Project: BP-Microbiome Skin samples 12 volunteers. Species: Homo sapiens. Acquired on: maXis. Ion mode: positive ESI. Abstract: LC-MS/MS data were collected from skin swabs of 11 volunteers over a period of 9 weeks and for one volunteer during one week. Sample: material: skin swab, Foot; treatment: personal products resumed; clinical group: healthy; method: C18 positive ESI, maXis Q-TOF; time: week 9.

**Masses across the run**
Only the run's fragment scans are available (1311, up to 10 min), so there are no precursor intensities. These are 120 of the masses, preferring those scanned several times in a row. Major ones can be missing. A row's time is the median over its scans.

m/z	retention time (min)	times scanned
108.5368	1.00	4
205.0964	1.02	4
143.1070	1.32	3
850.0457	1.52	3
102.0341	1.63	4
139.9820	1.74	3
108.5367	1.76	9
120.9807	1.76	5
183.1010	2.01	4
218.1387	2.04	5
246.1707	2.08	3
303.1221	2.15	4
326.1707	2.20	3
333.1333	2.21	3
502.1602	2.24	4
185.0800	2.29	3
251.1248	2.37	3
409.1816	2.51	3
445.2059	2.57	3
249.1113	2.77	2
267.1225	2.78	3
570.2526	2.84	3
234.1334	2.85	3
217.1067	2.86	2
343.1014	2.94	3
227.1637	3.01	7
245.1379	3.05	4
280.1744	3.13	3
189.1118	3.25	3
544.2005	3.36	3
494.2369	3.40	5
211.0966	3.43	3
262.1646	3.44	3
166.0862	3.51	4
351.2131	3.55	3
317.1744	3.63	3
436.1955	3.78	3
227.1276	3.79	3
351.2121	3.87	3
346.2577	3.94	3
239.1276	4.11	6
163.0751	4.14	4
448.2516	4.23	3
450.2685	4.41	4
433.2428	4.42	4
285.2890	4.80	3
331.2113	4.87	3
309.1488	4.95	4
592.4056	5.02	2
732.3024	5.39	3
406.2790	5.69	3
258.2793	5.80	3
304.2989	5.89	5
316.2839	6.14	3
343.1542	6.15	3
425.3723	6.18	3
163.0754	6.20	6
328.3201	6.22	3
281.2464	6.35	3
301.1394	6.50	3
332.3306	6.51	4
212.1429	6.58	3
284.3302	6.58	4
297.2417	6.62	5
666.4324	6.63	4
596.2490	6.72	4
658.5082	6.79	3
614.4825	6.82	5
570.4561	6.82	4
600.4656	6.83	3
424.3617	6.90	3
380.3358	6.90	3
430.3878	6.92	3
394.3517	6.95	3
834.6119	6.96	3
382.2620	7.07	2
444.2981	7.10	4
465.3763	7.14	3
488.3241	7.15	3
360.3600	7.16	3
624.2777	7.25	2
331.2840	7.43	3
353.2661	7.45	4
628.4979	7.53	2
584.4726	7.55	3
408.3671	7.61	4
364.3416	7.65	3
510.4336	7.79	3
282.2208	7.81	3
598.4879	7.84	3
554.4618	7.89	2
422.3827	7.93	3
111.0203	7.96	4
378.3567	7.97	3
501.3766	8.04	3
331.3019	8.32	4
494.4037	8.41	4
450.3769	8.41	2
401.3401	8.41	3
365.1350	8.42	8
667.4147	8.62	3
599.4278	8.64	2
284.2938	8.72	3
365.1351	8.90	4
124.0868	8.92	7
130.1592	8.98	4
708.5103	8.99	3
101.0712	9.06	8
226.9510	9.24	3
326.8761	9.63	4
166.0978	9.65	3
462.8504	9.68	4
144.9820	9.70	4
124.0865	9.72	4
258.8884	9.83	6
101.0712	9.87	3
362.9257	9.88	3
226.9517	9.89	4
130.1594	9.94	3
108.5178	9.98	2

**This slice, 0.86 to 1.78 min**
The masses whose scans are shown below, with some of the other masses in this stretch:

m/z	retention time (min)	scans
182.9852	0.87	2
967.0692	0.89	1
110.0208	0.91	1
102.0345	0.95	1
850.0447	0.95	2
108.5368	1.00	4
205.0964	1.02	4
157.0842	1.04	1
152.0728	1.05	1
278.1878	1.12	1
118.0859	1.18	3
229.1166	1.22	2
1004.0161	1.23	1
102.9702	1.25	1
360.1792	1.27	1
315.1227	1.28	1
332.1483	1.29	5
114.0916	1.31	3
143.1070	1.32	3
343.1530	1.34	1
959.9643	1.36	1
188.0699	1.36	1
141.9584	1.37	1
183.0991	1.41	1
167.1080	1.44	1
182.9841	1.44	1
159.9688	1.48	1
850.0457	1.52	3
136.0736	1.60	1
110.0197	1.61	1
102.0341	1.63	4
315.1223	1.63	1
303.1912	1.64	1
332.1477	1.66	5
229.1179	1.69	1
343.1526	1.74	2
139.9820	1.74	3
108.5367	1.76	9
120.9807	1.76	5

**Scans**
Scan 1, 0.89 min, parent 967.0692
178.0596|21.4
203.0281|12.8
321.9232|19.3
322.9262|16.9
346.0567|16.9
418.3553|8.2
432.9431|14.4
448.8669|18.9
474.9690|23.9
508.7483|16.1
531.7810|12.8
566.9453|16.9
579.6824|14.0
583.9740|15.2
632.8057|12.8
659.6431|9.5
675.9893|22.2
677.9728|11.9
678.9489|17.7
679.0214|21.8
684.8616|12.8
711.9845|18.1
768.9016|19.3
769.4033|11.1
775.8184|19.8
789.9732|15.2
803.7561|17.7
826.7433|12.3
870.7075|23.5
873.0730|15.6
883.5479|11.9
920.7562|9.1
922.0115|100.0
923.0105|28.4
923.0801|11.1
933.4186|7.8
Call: Mass differences fit CO2 to 923.0801, C2H7N to 922.0115. No confident formula. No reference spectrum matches.

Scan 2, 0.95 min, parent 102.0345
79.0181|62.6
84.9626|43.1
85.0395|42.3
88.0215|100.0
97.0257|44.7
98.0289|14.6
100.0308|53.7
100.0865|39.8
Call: Ion formula probably C7H4N+. Possibly formed in the source. Much of the strong signal is not assigned to this ion.

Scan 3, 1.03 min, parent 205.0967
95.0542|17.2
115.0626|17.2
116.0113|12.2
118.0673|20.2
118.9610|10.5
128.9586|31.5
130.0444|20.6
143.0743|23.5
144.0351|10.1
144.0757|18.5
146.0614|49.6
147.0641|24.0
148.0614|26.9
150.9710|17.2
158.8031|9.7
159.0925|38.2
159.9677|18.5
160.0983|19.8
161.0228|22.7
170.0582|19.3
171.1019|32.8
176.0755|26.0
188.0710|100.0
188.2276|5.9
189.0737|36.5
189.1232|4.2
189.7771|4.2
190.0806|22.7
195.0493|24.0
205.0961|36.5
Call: Likely formula C11H12N2O2 ([M+H]+, ion C11H13N2O2+). Much of the strong signal is not assigned to this ion.

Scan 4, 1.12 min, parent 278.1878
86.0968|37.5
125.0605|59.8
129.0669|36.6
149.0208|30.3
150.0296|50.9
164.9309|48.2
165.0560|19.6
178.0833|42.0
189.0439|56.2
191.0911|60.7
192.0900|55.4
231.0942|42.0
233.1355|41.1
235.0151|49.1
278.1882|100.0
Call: Ion formula probably C20H24N+. A better scan would help confirm this. Much of the strong signal is not assigned to this ion.

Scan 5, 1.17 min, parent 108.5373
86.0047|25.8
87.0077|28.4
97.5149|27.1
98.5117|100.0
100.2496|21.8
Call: Likely inorganic or metal-containing ion. A better scan would help confirm this.

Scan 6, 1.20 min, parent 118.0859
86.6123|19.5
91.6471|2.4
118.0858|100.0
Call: Ion formula probably C5H12NO2+. A better scan would help confirm this.

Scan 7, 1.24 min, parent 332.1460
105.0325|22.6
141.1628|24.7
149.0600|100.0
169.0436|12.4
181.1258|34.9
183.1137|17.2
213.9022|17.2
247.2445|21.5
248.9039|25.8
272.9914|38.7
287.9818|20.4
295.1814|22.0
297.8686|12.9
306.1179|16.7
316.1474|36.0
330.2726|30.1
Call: Ion formula probably C18H22NO5+. A better scan would help confirm this. Much of the strong signal is not assigned to this ion.

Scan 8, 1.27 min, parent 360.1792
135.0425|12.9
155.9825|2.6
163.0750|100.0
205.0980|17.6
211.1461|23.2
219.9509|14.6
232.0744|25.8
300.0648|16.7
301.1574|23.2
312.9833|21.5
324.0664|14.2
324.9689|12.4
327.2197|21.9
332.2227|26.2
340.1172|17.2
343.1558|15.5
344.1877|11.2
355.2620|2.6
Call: Ion formula probably C20H26NO5+. A better scan would help confirm this.

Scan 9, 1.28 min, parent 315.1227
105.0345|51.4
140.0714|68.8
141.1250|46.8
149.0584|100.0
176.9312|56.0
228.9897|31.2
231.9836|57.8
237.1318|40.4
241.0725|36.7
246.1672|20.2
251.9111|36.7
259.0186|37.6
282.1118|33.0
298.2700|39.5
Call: Ion formula probably C18H19O5+. A better scan would help confirm this. Much of the strong signal is not assigned to this ion.

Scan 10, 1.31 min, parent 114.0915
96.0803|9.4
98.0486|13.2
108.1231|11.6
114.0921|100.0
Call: Likely formula C6H11NO ([M+H]+, ion C6H12NO+).

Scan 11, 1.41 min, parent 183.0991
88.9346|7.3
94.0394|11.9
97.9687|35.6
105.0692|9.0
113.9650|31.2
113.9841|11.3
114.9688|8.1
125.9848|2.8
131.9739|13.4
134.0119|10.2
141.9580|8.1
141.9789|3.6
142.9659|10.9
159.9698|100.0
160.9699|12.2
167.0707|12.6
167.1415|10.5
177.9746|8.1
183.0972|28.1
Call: Likely inorganic or metal-containing ion.

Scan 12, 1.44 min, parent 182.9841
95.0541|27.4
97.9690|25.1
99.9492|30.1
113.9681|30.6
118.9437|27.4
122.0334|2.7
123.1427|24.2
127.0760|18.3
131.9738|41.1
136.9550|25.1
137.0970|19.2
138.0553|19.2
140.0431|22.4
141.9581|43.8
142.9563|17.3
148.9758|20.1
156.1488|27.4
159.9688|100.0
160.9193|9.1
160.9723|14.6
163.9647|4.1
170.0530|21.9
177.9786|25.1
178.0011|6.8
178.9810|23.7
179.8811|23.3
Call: Likely inorganic or metal-containing ion. A better scan would help confirm this.

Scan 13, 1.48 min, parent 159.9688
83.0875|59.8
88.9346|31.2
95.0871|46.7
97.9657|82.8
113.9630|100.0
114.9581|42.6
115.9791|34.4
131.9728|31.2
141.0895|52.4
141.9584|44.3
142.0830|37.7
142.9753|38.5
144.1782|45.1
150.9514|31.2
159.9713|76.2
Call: Ion formula probably C4H2NO4S+. A better scan would help confirm this. Much of the strong signal is not assigned to this ion.

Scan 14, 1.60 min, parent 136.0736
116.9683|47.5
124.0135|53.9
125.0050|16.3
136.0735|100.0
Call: Ion formula probably C6H11NNaO+. Another ion of the same compound would help confirm this.

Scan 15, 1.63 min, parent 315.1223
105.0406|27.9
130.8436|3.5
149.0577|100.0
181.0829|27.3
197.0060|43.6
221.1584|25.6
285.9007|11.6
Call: Ion formula probably C18H19O5+. Another ion of the same compound would help confirm this. Much of the strong signal is not assigned to this ion.

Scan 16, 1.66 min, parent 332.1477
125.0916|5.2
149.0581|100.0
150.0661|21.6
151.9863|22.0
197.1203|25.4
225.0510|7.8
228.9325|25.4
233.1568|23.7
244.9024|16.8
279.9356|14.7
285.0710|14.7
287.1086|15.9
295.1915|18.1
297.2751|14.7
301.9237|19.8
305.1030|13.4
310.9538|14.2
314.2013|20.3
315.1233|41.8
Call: Ion formula probably C18H22NO5+. A better scan would help confirm this. Much of the strong signal is not assigned to this ion.

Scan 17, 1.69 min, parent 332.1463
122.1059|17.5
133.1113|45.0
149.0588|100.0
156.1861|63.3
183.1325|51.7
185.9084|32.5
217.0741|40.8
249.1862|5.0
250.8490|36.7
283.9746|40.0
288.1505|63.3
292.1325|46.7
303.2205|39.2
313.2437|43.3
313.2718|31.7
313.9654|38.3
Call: Ion formula probably C18H22NO5+. A better scan would help confirm this. Much of the strong signal is not assigned to this ion.

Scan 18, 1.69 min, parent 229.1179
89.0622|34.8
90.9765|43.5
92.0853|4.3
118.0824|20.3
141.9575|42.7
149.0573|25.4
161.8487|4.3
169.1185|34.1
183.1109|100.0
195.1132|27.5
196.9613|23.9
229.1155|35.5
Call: The ion is C10H17N2O4+. A better scan would help confirm this.

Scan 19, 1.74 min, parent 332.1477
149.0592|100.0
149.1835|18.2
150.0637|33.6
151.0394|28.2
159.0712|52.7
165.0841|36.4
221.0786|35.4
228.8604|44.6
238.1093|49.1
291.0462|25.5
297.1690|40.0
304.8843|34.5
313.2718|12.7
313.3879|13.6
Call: The ion is C18H22NO5+. A better scan would help confirm this. Much of the strong signal is not assigned to this ion.

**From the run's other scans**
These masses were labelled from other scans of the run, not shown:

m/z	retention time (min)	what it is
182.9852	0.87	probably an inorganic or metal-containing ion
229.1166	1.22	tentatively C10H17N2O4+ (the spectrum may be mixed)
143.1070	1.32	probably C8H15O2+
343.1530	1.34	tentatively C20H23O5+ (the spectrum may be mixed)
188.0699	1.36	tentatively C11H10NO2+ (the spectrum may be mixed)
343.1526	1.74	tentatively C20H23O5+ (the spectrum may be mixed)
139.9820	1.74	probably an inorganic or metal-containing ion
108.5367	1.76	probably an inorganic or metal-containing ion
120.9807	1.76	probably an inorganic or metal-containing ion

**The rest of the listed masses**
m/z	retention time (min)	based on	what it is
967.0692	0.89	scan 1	unknown
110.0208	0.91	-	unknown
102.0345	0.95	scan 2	tentatively C7H4N+ (the spectrum may be mixed)
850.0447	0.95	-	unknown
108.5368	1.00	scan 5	probably an inorganic or metal-containing ion
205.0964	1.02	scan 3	probably C11H12N2O2 [M+H]+ (the spectrum may be mixed)
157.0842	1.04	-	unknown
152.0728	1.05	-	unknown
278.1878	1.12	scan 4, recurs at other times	tentatively C20H24N+ (the spectrum may be mixed) (perhaps background, or a peak's tail)
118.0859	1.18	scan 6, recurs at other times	tentatively C5H12NO2+ (perhaps background, or a peak's tail)
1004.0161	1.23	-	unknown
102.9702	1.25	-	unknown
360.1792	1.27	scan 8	tentatively C20H26NO5+
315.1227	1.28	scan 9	tentatively C18H19O5+ (the spectrum may be mixed)
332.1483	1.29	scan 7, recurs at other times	tentatively C18H22NO5+ (the spectrum may be mixed) (perhaps background, or a peak's tail)
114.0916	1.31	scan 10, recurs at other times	probably C6H11NO [M+H]+ (perhaps background, or a peak's tail)
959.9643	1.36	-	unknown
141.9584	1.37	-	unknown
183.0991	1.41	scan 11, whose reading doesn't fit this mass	unknown
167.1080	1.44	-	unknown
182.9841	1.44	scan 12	probably an inorganic or metal-containing ion
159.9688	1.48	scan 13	tentatively C4H2NO4S+ (the spectrum may be mixed)
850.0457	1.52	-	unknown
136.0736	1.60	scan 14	tentatively C6H11NNaO+
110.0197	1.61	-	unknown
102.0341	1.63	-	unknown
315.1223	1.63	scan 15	tentatively C18H19O5+ (the spectrum may be mixed)
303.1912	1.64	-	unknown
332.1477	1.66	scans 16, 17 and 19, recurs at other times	tentatively C18H22NO5+ (the spectrum may be mixed) (perhaps background, or a peak's tail)
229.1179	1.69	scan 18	probably C10H17N2O4+